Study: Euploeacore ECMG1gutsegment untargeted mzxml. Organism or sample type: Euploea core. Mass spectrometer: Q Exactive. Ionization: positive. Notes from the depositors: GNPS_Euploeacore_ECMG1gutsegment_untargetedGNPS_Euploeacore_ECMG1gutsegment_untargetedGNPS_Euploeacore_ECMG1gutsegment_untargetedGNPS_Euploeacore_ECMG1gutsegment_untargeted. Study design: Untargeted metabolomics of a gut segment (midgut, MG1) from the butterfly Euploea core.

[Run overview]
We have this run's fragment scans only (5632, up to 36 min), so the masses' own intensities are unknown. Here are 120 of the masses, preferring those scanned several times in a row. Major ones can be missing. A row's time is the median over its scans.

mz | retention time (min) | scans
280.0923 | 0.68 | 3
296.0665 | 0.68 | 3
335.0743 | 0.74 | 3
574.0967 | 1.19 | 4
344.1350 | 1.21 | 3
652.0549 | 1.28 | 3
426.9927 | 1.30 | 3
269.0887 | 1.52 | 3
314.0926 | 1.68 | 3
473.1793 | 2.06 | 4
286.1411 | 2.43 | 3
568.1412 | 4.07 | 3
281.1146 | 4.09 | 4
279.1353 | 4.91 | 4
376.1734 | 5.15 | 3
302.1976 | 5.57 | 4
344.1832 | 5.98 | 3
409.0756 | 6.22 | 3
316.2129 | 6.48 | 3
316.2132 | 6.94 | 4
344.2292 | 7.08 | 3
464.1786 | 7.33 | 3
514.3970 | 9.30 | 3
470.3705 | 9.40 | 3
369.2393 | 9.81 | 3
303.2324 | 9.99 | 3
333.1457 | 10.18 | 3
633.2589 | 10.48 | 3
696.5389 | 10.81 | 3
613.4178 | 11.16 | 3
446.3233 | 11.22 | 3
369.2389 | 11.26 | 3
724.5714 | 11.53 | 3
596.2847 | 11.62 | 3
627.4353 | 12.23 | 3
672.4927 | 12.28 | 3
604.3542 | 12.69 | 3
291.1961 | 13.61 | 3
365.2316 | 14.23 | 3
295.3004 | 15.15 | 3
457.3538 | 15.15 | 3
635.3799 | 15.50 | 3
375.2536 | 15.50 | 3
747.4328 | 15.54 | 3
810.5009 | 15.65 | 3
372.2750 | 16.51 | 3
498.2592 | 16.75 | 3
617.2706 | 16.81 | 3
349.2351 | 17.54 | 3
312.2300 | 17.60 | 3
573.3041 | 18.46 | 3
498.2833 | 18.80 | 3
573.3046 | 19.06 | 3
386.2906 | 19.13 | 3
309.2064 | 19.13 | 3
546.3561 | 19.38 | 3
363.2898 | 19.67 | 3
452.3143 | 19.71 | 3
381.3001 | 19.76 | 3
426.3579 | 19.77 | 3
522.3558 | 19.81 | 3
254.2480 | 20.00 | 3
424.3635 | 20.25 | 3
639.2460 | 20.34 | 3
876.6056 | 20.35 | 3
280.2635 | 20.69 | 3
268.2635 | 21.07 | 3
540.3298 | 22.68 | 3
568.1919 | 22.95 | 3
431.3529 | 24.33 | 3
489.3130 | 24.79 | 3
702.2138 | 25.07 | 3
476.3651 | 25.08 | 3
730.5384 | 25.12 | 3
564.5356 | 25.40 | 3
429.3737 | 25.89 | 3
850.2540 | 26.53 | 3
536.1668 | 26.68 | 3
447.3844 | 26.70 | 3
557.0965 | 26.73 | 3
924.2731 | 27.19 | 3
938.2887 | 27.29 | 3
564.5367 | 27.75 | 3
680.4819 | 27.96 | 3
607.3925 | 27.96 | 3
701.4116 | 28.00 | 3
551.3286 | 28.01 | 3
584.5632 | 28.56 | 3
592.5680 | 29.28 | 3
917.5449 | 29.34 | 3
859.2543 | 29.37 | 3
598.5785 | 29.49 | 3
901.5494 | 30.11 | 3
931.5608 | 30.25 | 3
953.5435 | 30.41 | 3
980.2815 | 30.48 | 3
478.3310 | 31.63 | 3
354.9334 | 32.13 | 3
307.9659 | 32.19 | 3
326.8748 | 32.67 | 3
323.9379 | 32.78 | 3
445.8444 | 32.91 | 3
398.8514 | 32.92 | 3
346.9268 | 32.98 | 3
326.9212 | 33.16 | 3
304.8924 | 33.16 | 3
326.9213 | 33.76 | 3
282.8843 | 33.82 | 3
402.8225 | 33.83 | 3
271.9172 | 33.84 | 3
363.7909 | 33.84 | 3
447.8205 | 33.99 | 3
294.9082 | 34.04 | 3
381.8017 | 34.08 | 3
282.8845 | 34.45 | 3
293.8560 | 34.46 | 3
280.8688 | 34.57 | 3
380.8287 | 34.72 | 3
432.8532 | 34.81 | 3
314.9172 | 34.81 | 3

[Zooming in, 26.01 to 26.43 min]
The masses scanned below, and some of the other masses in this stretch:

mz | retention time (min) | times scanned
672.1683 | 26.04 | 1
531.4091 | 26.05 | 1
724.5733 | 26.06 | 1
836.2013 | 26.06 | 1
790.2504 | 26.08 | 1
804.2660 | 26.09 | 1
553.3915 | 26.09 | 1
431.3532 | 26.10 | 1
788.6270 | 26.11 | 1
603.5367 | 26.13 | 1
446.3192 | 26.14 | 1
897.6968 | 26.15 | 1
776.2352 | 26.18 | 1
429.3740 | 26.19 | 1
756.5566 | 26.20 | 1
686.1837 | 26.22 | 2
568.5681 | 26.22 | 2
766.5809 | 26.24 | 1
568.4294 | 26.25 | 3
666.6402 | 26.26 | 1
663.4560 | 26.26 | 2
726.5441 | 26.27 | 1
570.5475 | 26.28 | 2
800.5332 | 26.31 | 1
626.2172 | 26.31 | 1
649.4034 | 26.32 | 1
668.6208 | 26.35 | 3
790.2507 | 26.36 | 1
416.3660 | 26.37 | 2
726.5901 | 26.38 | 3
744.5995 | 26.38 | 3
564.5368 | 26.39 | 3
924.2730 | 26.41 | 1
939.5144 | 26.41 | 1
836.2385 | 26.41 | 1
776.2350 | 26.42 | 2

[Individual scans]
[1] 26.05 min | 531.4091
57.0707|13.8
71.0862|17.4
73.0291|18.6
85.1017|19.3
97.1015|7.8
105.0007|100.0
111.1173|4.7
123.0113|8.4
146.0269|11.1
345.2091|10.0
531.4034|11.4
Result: [M+H]+ of C30H58O5S; probably CCCCCCCCCCCCOC(=O)CCSCCC(=O)OCCCCCCC(O)CCCCC or a near isomer. Class: Carboxylic acids and derivatives.
Annotated peaks: m/z 531.4034 C30H59O5S+ precursor; m/z 345.2091 C18H33O4S+; m/z 123.0113 C3H7O3S+; m/z 111.1173 C8H15+; m/z 105.0007 C3H5O2S+; m/z 97.1015 C7H13+; m/z 85.1017 C6H13+; m/z 73.0291 C3H5O2+; m/z 71.0862 C5H11+; m/z 57.0707 C4H9+

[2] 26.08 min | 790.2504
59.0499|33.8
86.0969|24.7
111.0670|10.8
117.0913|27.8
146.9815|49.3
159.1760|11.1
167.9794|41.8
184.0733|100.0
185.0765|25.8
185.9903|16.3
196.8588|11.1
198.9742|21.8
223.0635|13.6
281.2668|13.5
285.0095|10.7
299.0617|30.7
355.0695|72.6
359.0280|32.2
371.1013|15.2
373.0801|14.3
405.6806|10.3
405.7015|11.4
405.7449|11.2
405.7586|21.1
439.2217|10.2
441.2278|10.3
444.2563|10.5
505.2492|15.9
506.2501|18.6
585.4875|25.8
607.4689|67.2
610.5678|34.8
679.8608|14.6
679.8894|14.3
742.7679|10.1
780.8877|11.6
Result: Fragments with one fitting formula: 117.0913 C6H13O2+, 86.0969 C5H12N+, 59.0499 C3H7O+. No formula scored well. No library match.

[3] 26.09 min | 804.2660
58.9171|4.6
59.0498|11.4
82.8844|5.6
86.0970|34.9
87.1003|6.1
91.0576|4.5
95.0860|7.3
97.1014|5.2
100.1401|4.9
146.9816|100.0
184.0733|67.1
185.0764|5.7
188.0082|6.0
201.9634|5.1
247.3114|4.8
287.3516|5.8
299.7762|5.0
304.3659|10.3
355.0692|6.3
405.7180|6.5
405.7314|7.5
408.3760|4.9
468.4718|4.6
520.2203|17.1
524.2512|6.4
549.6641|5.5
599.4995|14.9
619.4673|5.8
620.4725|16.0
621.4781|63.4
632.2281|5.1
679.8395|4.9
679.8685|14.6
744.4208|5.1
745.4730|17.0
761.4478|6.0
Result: Fragments with one fitting formula: 97.1014 C7H13+, 95.0860 C7H11+, 86.0970 C5H12N+, 59.0498 C3H7O+. No formula scored well. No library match.

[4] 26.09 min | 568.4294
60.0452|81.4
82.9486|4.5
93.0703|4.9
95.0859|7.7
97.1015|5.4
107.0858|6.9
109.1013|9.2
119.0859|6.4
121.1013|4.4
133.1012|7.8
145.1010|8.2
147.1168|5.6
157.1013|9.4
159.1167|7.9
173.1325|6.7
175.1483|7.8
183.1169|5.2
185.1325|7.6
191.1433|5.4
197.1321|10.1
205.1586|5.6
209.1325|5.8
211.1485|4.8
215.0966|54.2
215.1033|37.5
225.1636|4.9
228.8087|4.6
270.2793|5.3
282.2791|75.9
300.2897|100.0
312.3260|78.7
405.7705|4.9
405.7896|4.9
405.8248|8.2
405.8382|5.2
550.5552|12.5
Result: Fragments with one fitting formula: 173.1325 C13H17+, 159.1167 C12H15+, 157.1013 C12H13+, 147.1168 C11H15+, 145.1010 C11H13+, 133.1012 C10H13+, 119.0859 C9H11+, 109.1013 C8H13+, 107.0858 C8H11+, 97.1015 C7H13+, 95.0859 C7H11+, 60.0452 C2H6NO+. No formula scored well. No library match.

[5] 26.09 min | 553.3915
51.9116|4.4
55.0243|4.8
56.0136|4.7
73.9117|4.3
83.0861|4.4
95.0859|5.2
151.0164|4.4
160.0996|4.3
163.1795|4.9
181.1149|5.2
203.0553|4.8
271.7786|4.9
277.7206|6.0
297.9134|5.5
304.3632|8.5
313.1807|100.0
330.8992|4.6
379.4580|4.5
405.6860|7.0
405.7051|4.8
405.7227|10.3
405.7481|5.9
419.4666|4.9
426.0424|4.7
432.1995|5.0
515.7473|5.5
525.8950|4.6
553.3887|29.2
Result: Appears at about the same time as scan 1, and together they fit one molecule, C30H58O5S, as [M+H]+ there and [M+Na]+ here. [M+Na]+ of C30H58O5S; probably CCCCCCCCCCCCOC(=O)CCSCCC(=O)OCCCCCCC(O)CCCCC or a near isomer. Class: Carboxylic acids and derivatives. Another ion of the same compound would help confirm this.
Annotated peaks: m/z 553.3887 C30H58NaO5S+ precursor; m/z 313.1807 C15H30NaO3S+; m/z 95.0859 C7H11+; m/z 83.0861 C6H11+

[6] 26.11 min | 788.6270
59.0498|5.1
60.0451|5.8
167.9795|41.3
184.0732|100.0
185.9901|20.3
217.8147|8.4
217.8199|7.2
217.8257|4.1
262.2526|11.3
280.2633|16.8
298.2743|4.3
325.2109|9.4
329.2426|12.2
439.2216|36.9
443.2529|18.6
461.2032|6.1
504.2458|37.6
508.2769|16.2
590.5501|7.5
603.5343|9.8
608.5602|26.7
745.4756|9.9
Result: Fragments with one fitting formula: 60.0451 C2H6NO+, 59.0498 C3H7O+. No formula scored well. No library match.

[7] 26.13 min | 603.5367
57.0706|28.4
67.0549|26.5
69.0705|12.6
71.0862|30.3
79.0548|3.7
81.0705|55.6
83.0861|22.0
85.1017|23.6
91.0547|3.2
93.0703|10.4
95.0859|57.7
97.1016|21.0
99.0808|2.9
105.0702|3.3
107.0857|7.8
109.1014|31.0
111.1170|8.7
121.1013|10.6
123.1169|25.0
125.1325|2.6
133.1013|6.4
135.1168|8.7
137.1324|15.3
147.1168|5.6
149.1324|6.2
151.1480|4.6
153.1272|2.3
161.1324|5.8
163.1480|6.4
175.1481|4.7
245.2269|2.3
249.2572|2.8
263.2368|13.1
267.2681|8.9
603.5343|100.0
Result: Ion C39H71O4+, likely [M+H-H2O]+ of C39H72O5; structure open. Class: Glycerolipids.
Annotated peaks: m/z 603.5343 C39H71O4+ precursor; m/z 267.2681 C18H35O+; m/z 263.2368 C18H31O+; m/z 249.2572 C18H33+; m/z 245.2269 C18H29+; m/z 175.1481 C13H19+; m/z 163.1480 C12H19+; m/z 161.1324 C12H17+; m/z 153.1272 C10H17O+; m/z 151.1480 C11H19+; m/z 149.1324 C11H17+; m/z 147.1168 C11H15+; m/z 137.1324 C10H17+; m/z 135.1168 C10H15+; m/z 133.1013 C10H13+; m/z 125.1325 C9H17+; m/z 123.1169 C9H15+; m/z 121.1013 C9H13+; m/z 111.1170 C8H15+; m/z 109.1014 C8H13+; m/z 107.0857 C8H11+; m/z 105.0702 C8H9+; m/z 99.0808 C6H11O+; m/z 97.1016 C7H13+; m/z 95.0859 C7H11+; m/z 93.0703 C7H9+; m/z 91.0547 C7H7+; m/z 85.1017 C6H13+; m/z 83.0861 C6H11+; m/z 81.0705 C6H9+; m/z 79.0548 C6H7+; m/z 71.0862 C5H11+; m/z 69.0705 C5H9+; m/z 67.0549 C5H7+; m/z 57.0706 C4H9+

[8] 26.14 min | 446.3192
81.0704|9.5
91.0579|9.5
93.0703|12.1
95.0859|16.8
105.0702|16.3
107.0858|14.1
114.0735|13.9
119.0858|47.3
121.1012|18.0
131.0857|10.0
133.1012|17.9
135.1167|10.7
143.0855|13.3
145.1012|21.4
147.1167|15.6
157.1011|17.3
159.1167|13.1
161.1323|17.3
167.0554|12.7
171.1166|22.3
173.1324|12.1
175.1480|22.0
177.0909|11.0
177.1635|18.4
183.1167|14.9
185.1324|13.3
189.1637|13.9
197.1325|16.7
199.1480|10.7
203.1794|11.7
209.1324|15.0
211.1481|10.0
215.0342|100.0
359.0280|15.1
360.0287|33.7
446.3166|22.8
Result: Fragments with one fitting formula: 173.1324 C13H17+, 171.1166 C13H15+, 161.1323 C12H17+, 159.1167 C12H15+, 157.1011 C12H13+, 147.1167 C11H15+, 145.1012 C11H13+, 143.0855 C11H11+, 135.1167 C10H15+, 133.1012 C10H13+, 131.0857 C10H11+, 121.1012 C9H13+, 119.0858 C9H11+, 107.0858 C8H11+, 105.0702 C8H9+, 95.0859 C7H11+, 93.0703 C7H9+, 81.0704 C6H9+. No formula scored well. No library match.

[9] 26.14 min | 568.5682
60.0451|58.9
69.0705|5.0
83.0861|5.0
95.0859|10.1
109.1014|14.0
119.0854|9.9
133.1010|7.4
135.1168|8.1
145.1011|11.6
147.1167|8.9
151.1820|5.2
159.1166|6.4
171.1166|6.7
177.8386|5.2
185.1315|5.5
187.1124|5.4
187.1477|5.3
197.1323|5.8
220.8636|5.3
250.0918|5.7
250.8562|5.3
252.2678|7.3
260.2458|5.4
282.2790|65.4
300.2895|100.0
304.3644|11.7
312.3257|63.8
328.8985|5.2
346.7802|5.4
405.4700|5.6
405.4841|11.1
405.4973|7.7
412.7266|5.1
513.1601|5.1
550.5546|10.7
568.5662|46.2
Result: Probably Cer 36:0;O2, C36H73NO3, as [M+H]+.
Annotated peaks: m/z 568.5662 C36H74NO3+ precursor; m/z 550.5546 C36H72NO2+ (loss of H2O); m/z 312.3257 C20H42NO+; m/z 300.2895 C18H38NO2+; m/z 282.2790 C18H36NO+; m/z 252.2678 C17H34N+; m/z 187.1477 C14H19+; m/z 159.1166 C12H15+; m/z 147.1167 C11H15+; m/z 145.1011 C11H13+; m/z 135.1168 C10H15+; m/z 133.1010 C10H13+; m/z 119.0854 C9H11+; m/z 109.1014 C8H13+; m/z 95.0859 C7H11+; m/z 83.0861 C6H11+; m/z 69.0705 C5H9+; m/z 60.0451 C2H6NO+

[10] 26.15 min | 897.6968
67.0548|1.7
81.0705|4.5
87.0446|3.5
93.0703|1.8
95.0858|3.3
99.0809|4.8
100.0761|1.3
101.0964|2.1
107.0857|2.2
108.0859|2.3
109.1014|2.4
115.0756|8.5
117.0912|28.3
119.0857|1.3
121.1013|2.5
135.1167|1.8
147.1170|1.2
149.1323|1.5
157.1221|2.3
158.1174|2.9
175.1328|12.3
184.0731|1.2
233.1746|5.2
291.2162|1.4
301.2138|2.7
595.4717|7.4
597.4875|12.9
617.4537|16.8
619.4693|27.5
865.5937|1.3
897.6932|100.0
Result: Best ion formula, uncertain: C57H94NaO6+.
Annotated peaks: m/z 897.6932 C57H94NaO6+ precursor; m/z 619.4693 C39H64NaO4+; m/z 617.4537 C39H62NaO4+; m/z 301.2138 C18H30NaO2+; m/z 291.2162 C15H31O5+; m/z 233.1746 C12H25O4+; m/z 175.1328 C9H19O3+; m/z 157.1221 C9H17O2+; m/z 149.1323 C11H17+; m/z 147.1170 C11H15+; m/z 135.1167 C10H15+; m/z 121.1013 C9H13+; m/z 119.0857 C9H11+; m/z 117.0912 C6H13O2+; m/z 115.0756 C6H11O2+; m/z 109.1014 C8H13+; m/z 107.0857 C8H11+; m/z 101.0964 C6H13O+; m/z 99.0809 C6H11O+; m/z 95.0858 C7H11+; m/z 93.0703 C7H9+; m/z 87.0446 C4H7O2+; m/z 81.0705 C6H9+; m/z 67.0548 C5H7+

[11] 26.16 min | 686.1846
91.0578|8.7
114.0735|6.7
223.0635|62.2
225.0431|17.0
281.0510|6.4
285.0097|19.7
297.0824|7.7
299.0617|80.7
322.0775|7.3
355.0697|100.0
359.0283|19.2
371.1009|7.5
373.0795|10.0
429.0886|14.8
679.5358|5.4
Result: Likely siloxane background ion.

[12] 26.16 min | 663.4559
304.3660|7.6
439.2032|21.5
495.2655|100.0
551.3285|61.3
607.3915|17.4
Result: Likely Tris(2,4-di-tert-butylphenyl)phosphate, CC(C)(C)c1ccc(OP(=O)(Oc2ccc(C(C)(C)C)cc2C(C)(C)C)Oc2ccc(C(C)(C)C)cc2C(C)(C)C)c(C(C)(C)C)c1 (C42H63O4P, [M+H]+). Class: Organic phosphoric acids and derivatives.
Annotated peaks: m/z 607.3915 C38H56O4P+ (loss of C4H8); m/z 551.3285 C34H48O4P+; m/z 495.2655 C30H40O4P+; m/z 439.2032 C26H32O4P+
Chance of each structure for C42H63O4P [M+H]+: Tris(2,4-di-tert-butylphenyl)phosphate, CC(C)(C)c1ccc(OP(=O)(Oc2ccc(C(C)(C)C)cc2C(C)(C)C)Oc2ccc(C(C)(C)C)cc2C(C)(C)C)c(C(C)(C)C)c1, p=77%; tris(3,5-ditert-butylphenyl) phosphate, CC(C)(C)c1cc(OP(=O)(Oc2cc(C(C)(C)C)cc(C(C)(C)C)c2)Oc2cc(C(C)(C)C)cc(C(C)(C)C)c2)cc(C(C)(C)C)c1, p=4%; something else, p=19%

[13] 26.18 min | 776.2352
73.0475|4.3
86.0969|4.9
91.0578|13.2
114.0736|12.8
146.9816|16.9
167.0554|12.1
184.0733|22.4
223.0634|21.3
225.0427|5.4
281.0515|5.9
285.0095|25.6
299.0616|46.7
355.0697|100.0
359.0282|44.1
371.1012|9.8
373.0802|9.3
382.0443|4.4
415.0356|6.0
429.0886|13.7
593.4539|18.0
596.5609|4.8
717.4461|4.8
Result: Likely siloxane background ion.

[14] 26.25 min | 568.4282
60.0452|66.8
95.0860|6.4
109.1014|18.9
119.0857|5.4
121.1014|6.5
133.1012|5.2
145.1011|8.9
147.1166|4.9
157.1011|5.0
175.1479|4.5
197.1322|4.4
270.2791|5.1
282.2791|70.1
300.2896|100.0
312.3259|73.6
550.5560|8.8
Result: Fragments with one fitting formula: 157.1011 C12H13+, 145.1011 C11H13+, 133.1012 C10H13+, 121.1014 C9H13+, 119.0857 C9H11+, 109.1014 C8H13+, 95.0860 C7H11+, 60.0452 C2H6NO+. Candidate ion formulas, none certain: C36H59NO2P+ 0.11. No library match.

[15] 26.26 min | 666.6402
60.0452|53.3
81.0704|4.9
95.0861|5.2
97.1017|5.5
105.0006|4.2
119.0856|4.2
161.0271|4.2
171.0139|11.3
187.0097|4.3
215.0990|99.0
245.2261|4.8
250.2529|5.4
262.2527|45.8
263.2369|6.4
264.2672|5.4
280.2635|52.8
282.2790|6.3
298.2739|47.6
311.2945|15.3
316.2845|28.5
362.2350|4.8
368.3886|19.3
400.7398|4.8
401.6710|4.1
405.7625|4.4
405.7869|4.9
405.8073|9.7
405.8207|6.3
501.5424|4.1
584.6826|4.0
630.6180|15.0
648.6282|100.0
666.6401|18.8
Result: Tentatively the lipid Cer 42:1;O3 (C42H83NO4, [M+H]+).
Annotated peaks: m/z 666.6401 C42H84NO4+ precursor; m/z 648.6282 C42H82NO3+ (loss of H2O); m/z 630.6180 C42H80NO2+ (loss of 2 H2O); m/z 501.5424 C36H69+; m/z 368.3886 C24H50NO+; m/z 316.2845 C18H38NO3+; m/z 311.2945 C20H39O2+; m/z 298.2739 C18H36NO2+; m/z 282.2790 C18H36NO+; m/z 280.2635 C18H34NO+; m/z 263.2369 C18H31O+; m/z 262.2527 C18H32N+; m/z 250.2529 C17H32N+; m/z 245.2261 C18H29+; m/z 119.0856 C9H11+; m/z 97.1017 C7H13+; m/z 95.0861 C7H11+; m/z 81.0704 C6H9+; m/z 60.0452 C2H6NO+

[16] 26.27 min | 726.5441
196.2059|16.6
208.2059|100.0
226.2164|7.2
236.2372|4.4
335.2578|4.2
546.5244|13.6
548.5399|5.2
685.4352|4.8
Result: Ion C41H77NO7P+, likely [M+H]+ of C41H76NO7P; structure open. Class: Glycerophospholipids.
Annotated peaks: m/z 548.5399 C36H70NO2+; m/z 546.5244 C36H68NO2+; m/z 335.2578 C21H35O3+; m/z 236.2372 C16H30N+; m/z 226.2164 C14H28NO+; m/z 208.2059 C14H26N+; m/z 196.2059 C13H26N+

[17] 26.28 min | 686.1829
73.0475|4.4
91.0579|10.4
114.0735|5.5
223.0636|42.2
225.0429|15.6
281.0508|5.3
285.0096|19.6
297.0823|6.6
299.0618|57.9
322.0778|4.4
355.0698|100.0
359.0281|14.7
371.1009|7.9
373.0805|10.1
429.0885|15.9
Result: Likely siloxane background ion.

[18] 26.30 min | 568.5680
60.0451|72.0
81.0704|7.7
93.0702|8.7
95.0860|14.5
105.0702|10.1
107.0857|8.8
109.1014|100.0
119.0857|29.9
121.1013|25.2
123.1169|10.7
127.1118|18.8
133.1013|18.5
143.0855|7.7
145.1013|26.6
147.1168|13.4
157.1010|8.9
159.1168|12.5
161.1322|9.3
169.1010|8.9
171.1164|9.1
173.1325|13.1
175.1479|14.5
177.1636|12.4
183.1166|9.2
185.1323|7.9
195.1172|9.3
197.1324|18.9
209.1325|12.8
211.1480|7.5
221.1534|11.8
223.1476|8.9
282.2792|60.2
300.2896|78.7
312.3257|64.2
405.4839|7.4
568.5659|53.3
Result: Probably Cer 36:0;O2, C36H73NO3, as [M+H]+. A better scan would help confirm this.
Annotated peaks: m/z 568.5659 C36H74NO3+ precursor; m/z 312.3257 C20H42NO+; m/z 300.2896 C18H38NO2+; m/z 282.2792 C18H36NO+; m/z 177.1636 C13H21+; m/z 175.1479 C13H19+; m/z 173.1325 C13H17+; m/z 161.1322 C12H17+; m/z 159.1168 C12H15+; m/z 147.1168 C11H15+; m/z 145.1013 C11H13+; m/z 133.1013 C10H13+; m/z 127.1118 C8H15O+; m/z 123.1169 C9H15+; m/z 121.1013 C9H13+; m/z 119.0857 C9H11+; m/z 109.1014 C8H13+; m/z 107.0857 C8H11+; m/z 105.0702 C8H9+; m/z 95.0860 C7H11+; m/z 93.0702 C7H9+; m/z 81.0704 C6H9+; m/z 60.0451 C2H6NO+

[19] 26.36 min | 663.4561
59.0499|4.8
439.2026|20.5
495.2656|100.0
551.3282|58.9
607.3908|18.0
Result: Putatively Tris(2,4-di-tert-butylphenyl)phosphate (C42H63O4P, [M+H]+): CC(C)(C)c1ccc(OP(=O)(Oc2ccc(C(C)(C)C)cc2C(C)(C)C)Oc2ccc(C(C)(C)C)cc2C(C)(C)C)c(C(C)(C)C)c1. Belongs to Organic acids and derivatives > Organic phosphoric acids and derivatives.
Annotated peaks: m/z 607.3908 C38H56O4P+ (loss of C4H8); m/z 551.3282 C34H48O4P+; m/z 495.2656 C30H40O4P+; m/z 439.2026 C26H32O4P+

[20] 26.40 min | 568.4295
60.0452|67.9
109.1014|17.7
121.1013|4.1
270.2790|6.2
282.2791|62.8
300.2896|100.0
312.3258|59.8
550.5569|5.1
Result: Fragments with one fitting formula: 109.1014 C8H13+, 60.0452 C2H6NO+. No formula scored well. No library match.

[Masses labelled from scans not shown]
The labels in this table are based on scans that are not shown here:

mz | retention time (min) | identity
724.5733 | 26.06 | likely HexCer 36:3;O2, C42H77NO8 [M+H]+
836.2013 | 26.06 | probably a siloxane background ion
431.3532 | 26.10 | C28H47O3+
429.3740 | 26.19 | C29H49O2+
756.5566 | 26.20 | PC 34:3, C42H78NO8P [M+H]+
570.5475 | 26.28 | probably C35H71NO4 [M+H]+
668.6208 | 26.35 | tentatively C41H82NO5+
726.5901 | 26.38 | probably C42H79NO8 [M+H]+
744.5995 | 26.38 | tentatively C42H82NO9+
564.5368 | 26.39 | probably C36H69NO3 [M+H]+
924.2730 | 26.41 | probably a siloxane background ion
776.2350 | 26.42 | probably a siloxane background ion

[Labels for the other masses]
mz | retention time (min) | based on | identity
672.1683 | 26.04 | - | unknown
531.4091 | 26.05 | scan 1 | likely CCCCCCCCCCCCOC(=O)CCSCCC(=O)OCCCCCCC(O)CCCCC or an isomer, C30H58O5S [M+H]+, usually a lab contaminant
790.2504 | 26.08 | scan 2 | unknown
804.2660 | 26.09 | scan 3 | unknown
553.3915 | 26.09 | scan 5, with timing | probably [M+Na]+ of the molecule that gives 531.4091 (likely CCCCCCCCCCCCOC(=O)CCSCCC(=O)OCCCCCCC(O)CCCCC or an isomer), usually a lab contaminant
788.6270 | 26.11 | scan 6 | unknown
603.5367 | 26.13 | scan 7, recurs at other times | probably C39H72O5 [M+H-H2O]+ (perhaps background, or a peak's tail)
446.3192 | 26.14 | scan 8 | unknown
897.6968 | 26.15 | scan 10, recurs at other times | tentatively C57H94NaO6+ (perhaps background, or a peak's tail)
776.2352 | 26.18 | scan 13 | probably a siloxane background ion
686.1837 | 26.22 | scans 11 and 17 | probably a siloxane background ion
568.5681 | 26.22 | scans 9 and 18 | likely Cer 36:0;O2, C36H73NO3 [M+H]+
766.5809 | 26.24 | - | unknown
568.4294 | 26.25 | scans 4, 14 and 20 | unknown
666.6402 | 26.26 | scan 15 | tentatively Cer 42:1;O3, C42H83NO4 [M+H]+
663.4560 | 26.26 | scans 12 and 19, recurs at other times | likely Tris(2,4-di-tert-butylphenyl)phosphate, C42H63O4P [M+H]+, usually a lab contaminant (perhaps background, or a peak's tail)
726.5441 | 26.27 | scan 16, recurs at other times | probably C41H76NO7P [M+H]+ (perhaps background, or a peak's tail)
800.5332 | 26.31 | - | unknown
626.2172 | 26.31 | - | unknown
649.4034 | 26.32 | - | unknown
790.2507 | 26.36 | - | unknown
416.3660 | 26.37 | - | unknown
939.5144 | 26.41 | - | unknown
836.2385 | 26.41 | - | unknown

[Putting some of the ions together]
- At 26.05 min, 2 masses probably come from one molecule, likely CCCCCCCCCCCCOC(=O)CCSCCC(=O)OCCCCCCC(O)CCCCC or an isomer (C30H58O5S), usually a lab contaminant: 531.4091 [M+H]+ and 553.3915 [M+Na]+.